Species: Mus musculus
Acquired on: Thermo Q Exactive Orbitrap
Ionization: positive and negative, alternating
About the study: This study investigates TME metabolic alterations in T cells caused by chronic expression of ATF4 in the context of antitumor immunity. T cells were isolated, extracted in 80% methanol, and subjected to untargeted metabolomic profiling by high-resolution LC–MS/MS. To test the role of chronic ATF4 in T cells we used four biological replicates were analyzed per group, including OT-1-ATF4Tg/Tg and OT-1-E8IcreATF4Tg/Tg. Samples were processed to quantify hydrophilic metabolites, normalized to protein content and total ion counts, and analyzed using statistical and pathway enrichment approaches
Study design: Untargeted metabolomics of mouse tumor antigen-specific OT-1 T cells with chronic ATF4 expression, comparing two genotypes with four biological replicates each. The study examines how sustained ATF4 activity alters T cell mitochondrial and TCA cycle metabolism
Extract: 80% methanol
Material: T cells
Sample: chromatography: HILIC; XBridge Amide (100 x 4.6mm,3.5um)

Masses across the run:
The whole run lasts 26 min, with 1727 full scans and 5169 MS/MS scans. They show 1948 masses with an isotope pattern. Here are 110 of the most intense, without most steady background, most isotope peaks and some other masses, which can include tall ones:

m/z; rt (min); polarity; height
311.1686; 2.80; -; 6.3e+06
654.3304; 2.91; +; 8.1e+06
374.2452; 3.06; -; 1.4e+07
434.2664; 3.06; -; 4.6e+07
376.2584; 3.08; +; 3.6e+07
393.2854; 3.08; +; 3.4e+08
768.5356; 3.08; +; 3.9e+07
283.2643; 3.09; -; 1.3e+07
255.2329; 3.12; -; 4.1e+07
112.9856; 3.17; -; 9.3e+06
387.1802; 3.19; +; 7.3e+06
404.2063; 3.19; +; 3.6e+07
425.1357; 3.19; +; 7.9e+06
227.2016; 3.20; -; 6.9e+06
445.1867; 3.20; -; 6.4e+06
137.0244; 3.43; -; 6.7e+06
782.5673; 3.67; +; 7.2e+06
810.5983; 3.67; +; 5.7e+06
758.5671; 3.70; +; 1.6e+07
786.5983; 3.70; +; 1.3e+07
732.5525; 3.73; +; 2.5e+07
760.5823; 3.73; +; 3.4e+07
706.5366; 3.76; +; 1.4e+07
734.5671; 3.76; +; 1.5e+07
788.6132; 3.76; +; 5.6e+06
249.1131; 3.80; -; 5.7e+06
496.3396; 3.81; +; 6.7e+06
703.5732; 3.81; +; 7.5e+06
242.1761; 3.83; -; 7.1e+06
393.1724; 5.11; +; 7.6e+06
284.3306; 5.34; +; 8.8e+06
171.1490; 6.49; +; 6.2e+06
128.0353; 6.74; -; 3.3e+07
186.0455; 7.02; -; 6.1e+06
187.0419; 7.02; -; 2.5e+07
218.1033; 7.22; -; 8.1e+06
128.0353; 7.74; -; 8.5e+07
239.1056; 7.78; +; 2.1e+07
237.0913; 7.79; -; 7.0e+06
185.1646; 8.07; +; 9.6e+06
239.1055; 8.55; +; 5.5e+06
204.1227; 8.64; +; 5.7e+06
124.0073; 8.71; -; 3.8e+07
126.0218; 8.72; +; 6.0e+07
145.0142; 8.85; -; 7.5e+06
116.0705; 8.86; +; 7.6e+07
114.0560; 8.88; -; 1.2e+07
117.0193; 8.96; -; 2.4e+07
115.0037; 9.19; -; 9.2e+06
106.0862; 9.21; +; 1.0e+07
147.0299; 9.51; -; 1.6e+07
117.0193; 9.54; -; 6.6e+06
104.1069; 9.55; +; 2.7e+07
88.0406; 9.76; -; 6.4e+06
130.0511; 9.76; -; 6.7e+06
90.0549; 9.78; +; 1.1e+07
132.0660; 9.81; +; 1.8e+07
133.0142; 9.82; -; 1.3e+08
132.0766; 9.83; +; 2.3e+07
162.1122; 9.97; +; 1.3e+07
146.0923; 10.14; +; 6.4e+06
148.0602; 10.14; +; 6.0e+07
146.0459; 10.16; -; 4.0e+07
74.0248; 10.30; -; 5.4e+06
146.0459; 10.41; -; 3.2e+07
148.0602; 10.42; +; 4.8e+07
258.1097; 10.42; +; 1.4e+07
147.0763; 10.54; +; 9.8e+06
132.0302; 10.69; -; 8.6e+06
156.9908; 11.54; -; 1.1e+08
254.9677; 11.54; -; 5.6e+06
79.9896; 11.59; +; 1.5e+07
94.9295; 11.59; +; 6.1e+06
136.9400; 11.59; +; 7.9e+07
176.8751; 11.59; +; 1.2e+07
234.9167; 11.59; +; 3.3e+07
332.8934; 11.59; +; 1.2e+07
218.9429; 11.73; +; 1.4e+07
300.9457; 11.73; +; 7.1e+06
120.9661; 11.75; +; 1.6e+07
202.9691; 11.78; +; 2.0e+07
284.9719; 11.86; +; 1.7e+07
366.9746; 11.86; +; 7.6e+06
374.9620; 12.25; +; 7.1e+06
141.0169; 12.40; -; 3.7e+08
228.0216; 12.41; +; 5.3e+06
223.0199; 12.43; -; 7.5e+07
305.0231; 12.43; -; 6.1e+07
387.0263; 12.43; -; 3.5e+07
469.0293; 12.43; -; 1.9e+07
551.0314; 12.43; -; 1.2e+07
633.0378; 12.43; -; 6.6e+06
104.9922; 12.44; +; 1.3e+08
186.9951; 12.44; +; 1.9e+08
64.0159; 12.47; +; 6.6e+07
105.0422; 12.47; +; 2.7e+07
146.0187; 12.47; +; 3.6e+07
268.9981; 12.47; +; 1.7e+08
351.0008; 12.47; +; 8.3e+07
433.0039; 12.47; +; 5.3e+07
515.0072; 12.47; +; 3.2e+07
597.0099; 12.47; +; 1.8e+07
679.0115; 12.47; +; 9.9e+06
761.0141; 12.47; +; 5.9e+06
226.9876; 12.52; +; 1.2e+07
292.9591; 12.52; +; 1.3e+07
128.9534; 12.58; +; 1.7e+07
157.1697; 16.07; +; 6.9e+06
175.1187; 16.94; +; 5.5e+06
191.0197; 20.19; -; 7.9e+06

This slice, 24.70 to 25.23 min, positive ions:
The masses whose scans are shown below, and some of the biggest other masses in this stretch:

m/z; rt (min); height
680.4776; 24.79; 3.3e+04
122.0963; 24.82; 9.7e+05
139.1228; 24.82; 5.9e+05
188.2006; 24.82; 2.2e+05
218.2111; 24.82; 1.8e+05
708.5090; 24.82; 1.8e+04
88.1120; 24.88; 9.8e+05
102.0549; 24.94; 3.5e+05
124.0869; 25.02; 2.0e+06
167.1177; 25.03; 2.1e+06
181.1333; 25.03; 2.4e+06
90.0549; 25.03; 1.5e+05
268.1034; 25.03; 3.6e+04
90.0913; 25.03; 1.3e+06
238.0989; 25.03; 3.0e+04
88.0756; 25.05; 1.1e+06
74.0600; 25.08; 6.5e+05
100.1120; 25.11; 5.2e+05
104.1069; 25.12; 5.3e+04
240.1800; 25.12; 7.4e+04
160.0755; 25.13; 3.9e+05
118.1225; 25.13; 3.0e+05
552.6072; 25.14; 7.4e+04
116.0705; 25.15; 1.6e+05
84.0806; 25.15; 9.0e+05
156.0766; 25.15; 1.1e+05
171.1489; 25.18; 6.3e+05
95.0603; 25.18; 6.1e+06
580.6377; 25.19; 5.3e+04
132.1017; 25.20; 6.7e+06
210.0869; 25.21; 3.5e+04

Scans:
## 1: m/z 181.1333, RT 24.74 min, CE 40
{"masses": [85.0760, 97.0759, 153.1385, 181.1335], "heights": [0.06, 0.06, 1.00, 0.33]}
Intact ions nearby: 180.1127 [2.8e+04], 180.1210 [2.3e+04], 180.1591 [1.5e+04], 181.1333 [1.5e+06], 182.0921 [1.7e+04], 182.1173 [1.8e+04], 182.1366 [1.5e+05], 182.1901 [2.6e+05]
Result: Composition C10H17N2O+; not identified further.
Assigned peaks: 85.0760 = C4H9N2+ (C6H8O lost) | 97.0759 = C5H9N2+ (C5H8O lost) | 153.1385 = C9H17N2+ (CO lost) | 181.1335 = C10H17N2O+ precursor
Ranked candidates for C10H18N2O2 [M+H-H2O]+: 2-(3-cyanopropylamino)-4-methylpentanoic acid, CC(C)CC(NCCCC#N)C(=O)O 28% | none of these 72%

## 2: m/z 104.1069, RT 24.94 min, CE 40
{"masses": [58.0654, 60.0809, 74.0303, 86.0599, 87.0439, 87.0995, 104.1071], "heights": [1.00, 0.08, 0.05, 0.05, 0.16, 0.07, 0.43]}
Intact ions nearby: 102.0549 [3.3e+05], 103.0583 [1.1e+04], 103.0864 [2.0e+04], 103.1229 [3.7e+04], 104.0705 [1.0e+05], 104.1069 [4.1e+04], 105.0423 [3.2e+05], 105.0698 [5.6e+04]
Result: Composition C5H14NO+; not identified further. Class: Organonitrogen compounds.
Assigned peaks: 58.0654 = C3H8N+ (C2H6O lost) | 60.0809 = C3H10N+ (C2H4O lost) | 104.1071 = C5H14NO+ precursor

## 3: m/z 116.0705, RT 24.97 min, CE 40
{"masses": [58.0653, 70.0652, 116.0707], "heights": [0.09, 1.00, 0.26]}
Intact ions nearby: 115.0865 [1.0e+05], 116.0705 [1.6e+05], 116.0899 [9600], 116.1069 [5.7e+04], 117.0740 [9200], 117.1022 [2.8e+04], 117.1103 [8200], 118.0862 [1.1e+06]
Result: [M+H]+ of C5H9NO2: Proline, O=C(O)C1CCCN1. Class: Carboxylic acids and derivatives.
Assigned peaks: 58.0653 = C3H8N+ (C2H2O2 lost) | 70.0652 = C4H8N+ pyrrolinium (proline/pyrrolidine immonium) | 116.0707 = C5H10NO2+ precursor
Ranked candidates for C5H9NO2 [M+H]+: Proline, O=C(O)C1CCCN1 91% | none of these 9%

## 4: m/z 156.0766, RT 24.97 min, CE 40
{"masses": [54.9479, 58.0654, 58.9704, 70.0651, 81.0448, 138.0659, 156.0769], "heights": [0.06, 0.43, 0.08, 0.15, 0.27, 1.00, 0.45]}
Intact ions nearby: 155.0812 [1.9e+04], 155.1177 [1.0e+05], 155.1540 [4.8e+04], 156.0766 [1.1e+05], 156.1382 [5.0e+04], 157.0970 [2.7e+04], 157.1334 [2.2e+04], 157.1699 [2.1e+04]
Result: Ion C6H10N3O2+, likely [M+H]+ of C6H9N3O2; structure open.
Assigned peaks: 58.0654 = C3H8N+ (C3H2N2O2 lost) | 70.0651 = C4H8N+ (C2H2N2O2 lost) | 81.0448 = C4H5N2+ (C2H5NO2 lost) | 138.0659 = C6H8N3O+ (H2O lost) | 156.0769 = C6H10N3O2+ precursor

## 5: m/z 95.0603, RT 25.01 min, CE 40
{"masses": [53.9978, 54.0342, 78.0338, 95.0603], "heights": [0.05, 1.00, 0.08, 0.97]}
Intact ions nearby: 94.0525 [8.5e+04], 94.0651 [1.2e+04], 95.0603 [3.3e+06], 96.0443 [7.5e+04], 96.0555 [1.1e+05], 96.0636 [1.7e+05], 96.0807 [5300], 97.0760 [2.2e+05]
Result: Composition C5H7N2+; not identified further.
Assigned peaks: 54.0342 = C3H4N+ (C2H3N lost) | 78.0338 = C5H4N+ (NH3 lost) | 95.0603 = C5H7N2+ precursor

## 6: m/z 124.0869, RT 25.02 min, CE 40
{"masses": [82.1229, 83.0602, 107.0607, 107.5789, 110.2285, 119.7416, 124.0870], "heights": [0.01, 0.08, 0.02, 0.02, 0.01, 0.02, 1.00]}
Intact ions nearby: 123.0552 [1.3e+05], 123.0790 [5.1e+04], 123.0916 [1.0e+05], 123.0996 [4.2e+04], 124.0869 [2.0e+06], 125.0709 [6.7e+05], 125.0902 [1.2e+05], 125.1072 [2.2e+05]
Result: Composition C6H10N3+; not identified further. A better scan would help confirm this.
Assigned peaks: 83.0602 = C4H7N2+ (C2H3N lost) | 107.0607 = C6H7N2+ (NH3 lost) | 124.0870 = C6H10N3+ precursor

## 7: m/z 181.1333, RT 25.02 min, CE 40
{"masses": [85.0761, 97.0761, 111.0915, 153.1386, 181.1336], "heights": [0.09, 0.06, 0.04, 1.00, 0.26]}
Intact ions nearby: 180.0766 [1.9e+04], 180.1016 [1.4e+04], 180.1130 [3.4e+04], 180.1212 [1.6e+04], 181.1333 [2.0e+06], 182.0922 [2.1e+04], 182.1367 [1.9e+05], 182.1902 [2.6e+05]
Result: Composition C10H17N2O+; not identified further.
Assigned peaks: 85.0761 = C4H9N2+ (C6H8O lost) | 97.0761 = C5H9N2+ (C5H8O lost) | 111.0915 = C6H11N2+ (C4H6O lost) | 153.1386 = C9H17N2+ (CO lost) | 181.1336 = C10H17N2O+ precursor
Ranked candidates for C10H18N2O2 [M+H-H2O]+: 2-(3-cyanopropylamino)-4-methylpentanoic acid, CC(C)CC(NCCCC#N)C(=O)O 28% | none of these 72%

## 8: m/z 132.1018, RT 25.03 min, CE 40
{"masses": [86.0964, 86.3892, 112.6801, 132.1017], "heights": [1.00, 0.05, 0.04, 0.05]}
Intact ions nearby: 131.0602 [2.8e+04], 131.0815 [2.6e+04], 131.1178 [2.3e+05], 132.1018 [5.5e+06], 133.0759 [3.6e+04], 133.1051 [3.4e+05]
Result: Ion C6H14NO2+, likely [M+H]+ of C6H13NO2; structure open. Class: Carboxylic acids and derivatives. A better scan would help confirm this.
Assigned peaks: 86.0964 = C5H12N+ (CH2O2 lost) | 132.1017 = C6H14NO2+ precursor
Ranked candidates for C6H13NO2 [M+H]+: Leucine, CC(C)CC(N)C(=O)O 32% | Isoleucine, CCC(C)C(N)C(=O)O 8% | Norleucine, CCCCC(N)C(=O)O 3% | none of these 57%

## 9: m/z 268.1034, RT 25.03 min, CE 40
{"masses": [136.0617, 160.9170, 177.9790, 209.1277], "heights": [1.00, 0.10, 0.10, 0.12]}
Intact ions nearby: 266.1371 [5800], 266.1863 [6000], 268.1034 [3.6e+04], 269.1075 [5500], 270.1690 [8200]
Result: Composition C10H14N5O4+; not identified further.
Assigned peaks: 136.0617 = C5H6N5+
Ranked candidates for C10H13N5O4 [M+H]+: Adenosine, Nc1ncnc2c1ncn2C1OC(CO)C(O)C1O 30% | 2-(hydroxymethyl)-5-(2-imino-1H-purin-9-yl)oxolane-3,4-diol, N=c1nc2c(c[nH]1)ncn2C1OC(CO)C(O)C1O 4% | none of these 66%

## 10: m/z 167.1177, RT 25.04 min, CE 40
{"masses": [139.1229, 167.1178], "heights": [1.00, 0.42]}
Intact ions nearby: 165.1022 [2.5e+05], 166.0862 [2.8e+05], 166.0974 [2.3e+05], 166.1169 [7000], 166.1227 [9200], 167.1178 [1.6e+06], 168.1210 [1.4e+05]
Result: Composition C9H15N2O+; not identified further.
Assigned peaks: 139.1229 = C8H15N2+ (CO lost) | 167.1178 = C9H15N2O+ precursor

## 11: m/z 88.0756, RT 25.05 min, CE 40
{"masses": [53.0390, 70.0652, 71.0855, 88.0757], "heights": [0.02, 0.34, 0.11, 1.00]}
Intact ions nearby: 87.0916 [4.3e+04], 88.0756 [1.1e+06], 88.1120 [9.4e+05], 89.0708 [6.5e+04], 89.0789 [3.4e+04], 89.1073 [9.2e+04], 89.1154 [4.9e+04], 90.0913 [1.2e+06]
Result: Composition C4H10NO+; not identified further. Possibly formed in the source.
Assigned peaks: 53.0390 = C4H5+ (H2O + NH3 lost) | 70.0652 = C4H8N+ (H2O lost) | 88.0757 = C4H10NO+ precursor

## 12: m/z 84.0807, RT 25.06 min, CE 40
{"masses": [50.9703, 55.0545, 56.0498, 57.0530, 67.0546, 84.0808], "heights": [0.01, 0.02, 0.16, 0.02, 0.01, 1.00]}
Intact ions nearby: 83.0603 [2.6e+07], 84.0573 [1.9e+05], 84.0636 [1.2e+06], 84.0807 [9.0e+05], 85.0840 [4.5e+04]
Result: Composition C5H10N+; not identified further.
Assigned peaks: 55.0545 = C4H7+ (CH3N lost) | 56.0498 = C3H6N+ (C2H4 lost) | 67.0546 = C5H7+ (NH3 lost) | 84.0808 = C5H10N+ precursor
Ranked candidates: Prolinol, OCC1CCCN1 as [M+H-H2O]+ 26% | piperidin-3-ol, OC1CCCNC1 as [M+H-H2O]+ 10% | Tetrahydropyridine, C1=CNCCC1 as [M+H]+ 5% | none of these 59%

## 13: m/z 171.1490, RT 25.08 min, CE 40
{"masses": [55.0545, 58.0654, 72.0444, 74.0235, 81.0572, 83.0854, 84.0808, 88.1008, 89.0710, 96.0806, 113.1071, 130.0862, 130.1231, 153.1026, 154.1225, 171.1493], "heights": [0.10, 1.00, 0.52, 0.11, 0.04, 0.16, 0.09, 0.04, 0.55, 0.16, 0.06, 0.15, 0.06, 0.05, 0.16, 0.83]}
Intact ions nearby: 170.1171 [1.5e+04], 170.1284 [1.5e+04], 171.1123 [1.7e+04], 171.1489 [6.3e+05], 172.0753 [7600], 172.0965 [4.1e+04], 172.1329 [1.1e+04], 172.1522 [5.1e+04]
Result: Ion C9H19N2O+, likely [M+H]+ of C9H18N2O; structure open.
Assigned peaks: 55.0545 = C4H7+ | 58.0654 = C3H8N+ | 72.0444 = C3H6NO+ (C6H13N lost) | 83.0854 = C6H11+ (C3H8N2O lost) | 84.0808 = C5H10N+ (C4H9NO lost) | 89.0710 = C3H9N2O+ (C6H10 lost) | 96.0806 = C6H10N+ (C3H9NO lost) | 113.1071 = C6H13N2+ (C3H6O lost) | 130.1231 = C7H16NO+ (C2H3N lost) | 154.1225 = C9H16NO+ (NH3 lost) | 171.1493 = C9H19N2O+ precursor
Ranked candidates for C9H18N2O [M+H]+: CC1(C)CC(=NO)CC(C)(C)N1 10% | none of these 90%

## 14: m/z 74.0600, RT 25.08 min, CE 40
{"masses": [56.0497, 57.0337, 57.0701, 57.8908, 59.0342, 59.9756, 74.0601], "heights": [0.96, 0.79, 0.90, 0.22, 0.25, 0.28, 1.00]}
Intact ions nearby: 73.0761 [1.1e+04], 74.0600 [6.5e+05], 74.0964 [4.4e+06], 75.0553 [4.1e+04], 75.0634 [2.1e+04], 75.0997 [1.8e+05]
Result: Composition C3H8NO+; not identified further. A better scan would help confirm this. The spectrum may be mixed.
Assigned peaks: 56.0497 = C3H6N+ (H2O lost) | 57.0337 = C3H5O+ (NH3 lost) | 74.0601 = C3H8NO+ precursor
Ranked candidates for C3H7NO [M+H]+: Propanamide, CCC(N)=O 34% | Aminoacetone, CC(=O)CN 13% | N-Methylacetamide, CNC(C)=O 8% | none of these 45%

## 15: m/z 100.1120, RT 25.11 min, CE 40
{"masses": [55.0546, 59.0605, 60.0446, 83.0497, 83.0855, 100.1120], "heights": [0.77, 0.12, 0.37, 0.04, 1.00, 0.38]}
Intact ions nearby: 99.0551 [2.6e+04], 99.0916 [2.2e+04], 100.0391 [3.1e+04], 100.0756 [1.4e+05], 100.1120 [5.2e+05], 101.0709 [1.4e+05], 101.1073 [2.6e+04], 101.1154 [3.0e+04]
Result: Composition C6H14N+; not identified further. Class: Organonitrogen compounds.
Assigned peaks: 55.0546 = C4H7+ (C2H7N lost) | 83.0855 = C6H11+ (NH3 lost) | 100.1120 = C6H14N+ precursor

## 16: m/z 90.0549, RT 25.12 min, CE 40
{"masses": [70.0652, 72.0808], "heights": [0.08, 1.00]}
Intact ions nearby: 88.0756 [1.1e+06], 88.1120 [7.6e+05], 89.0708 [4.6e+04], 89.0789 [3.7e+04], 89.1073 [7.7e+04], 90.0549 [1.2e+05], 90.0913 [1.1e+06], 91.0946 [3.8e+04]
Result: Composition C3H8NO2+; not identified further. Much of the strong signal is not assigned to this ion. The spectrum may be mixed.

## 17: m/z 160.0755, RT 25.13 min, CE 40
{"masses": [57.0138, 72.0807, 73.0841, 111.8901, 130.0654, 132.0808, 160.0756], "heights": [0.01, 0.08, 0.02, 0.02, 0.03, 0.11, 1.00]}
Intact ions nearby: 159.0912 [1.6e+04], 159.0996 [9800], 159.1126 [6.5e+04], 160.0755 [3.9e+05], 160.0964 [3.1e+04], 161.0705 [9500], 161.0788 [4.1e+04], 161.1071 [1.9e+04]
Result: Likely Indole-3-acetaldehyde, O=CCc1c[nH]c2ccccc12 (C10H9NO, [M+H]+). Class: Indoles and derivatives.
Assigned peaks: 130.0654 = C9H8N+ indolylmethyl (quinolinium) | 132.0808 = C9H10N+ (CO lost) | 160.0756 = C10H10NO+ precursor
Ranked candidates for C10H9NO [M+H]+: Indole-3-acetaldehyde, O=CCc1c[nH]c2ccccc12 75% | none of these 25%

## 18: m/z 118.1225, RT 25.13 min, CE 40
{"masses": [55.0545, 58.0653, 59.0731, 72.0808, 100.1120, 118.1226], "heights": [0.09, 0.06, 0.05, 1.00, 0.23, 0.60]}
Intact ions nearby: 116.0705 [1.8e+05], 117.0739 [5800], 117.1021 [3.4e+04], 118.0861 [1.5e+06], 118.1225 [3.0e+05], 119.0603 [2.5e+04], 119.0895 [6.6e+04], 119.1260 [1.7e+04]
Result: Likely N,N-Diethylethanolamine, CCN(CC)CCO (C6H15NO, [M+H]+). Class: Organonitrogen compounds. The spectrum may be mixed.
Assigned peaks: 55.0545 = C4H7+ | 58.0653 = C3H8N+ (C3H8O lost) | 72.0808 = C4H10N+ (C2H6O lost) | 100.1120 = C6H14N+ (H2O lost) | 118.1226 = C6H16NO+ precursor
Ranked candidates for C6H15NO [M+H]+: N,N-Diethylethanolamine, CCN(CC)CCO 81% | none of these 19%

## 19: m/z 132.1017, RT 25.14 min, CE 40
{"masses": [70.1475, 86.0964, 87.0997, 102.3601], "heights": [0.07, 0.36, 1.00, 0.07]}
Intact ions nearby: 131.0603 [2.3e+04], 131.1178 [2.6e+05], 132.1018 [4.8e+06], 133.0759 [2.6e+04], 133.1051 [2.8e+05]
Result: Composition C6H14NO2+; not identified further. Much of the strong signal is not assigned to this ion.

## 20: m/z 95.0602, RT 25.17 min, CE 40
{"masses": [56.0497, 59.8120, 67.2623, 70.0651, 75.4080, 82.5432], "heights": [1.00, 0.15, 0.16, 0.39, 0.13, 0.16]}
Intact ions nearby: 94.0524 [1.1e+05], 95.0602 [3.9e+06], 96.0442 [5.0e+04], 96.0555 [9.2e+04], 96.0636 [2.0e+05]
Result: Composition C5H7N2+; not identified further.
Assigned peaks: 56.0497 = C3H6N+ (C2HN lost)

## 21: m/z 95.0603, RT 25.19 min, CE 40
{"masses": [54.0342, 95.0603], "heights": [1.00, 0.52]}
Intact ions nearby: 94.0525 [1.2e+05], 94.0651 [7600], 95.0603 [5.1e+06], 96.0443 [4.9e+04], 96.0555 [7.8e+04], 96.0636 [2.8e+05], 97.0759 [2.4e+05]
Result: Composition C5H7N2+; not identified further.
Assigned peaks: 54.0342 = C3H4N+ (C2H3N lost) | 95.0603 = C5H7N2+ precursor

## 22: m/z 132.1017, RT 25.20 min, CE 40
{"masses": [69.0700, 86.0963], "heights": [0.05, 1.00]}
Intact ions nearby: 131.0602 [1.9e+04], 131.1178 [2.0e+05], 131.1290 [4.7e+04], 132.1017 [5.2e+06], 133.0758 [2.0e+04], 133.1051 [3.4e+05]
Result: Ion C6H14NO2+, likely [M+H]+ of C6H13NO2; structure open. Class: Carboxylic acids and derivatives.
Assigned peaks: 69.0700 = C5H9+ (CH5NO2 lost) | 86.0963 = C5H12N+ (CH2O2 lost)
Ranked candidates for C6H13NO2 [M+H]+: Leucine, CC(C)CC(N)C(=O)O 36% | Isoleucine, CCC(C)C(N)C(=O)O 9% | Norleucine, CCCCC(N)C(=O)O 3% | none of these 52%

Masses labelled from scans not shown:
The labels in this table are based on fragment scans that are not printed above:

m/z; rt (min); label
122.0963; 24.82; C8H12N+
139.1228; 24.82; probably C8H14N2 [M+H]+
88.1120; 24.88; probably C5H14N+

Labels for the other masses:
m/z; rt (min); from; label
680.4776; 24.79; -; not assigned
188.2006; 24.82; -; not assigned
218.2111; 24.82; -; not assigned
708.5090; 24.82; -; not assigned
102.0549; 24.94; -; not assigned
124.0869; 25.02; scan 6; probably C6H10N3+
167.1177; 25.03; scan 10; C9H15N2O+
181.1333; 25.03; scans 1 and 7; C10H17N2O+
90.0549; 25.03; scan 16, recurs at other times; probably C3H8NO2+ (the spectrum may be mixed) (perhaps background, or a peak's tail)
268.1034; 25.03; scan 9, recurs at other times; C10H14N5O4+ (perhaps background, or a peak's tail)
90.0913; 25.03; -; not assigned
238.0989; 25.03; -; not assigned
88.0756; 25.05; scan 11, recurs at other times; C4H10NO+ (perhaps background, or a peak's tail)
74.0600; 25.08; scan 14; probably C3H8NO+ (the spectrum may be mixed)
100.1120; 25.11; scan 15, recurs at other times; C6H14N+ (perhaps background, or a peak's tail)
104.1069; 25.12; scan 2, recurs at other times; C5H14NO+ (perhaps background, or a peak's tail)
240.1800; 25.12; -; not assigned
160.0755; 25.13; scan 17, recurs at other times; likely Indole-3-acetaldehyde, C10H9NO [M+H]+ (perhaps background, or a peak's tail)
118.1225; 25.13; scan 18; likely N,N-Diethylethanolamine, C6H15NO [M+H]+ (the spectrum may be mixed), usually a lab contaminant
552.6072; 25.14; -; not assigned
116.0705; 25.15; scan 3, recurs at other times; Proline, C5H9NO2 [M+H]+ (perhaps background, or a peak's tail)
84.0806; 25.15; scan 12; C5H10N+
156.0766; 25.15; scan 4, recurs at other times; probably C6H9N3O2 [M+H]+ (perhaps background, or a peak's tail)
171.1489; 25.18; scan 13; probably C9H18N2O [M+H]+
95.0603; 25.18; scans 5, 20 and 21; C5H7N2+
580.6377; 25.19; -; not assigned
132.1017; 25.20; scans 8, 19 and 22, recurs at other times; probably C6H13NO2 [M+H]+ (perhaps background, or a peak's tail)
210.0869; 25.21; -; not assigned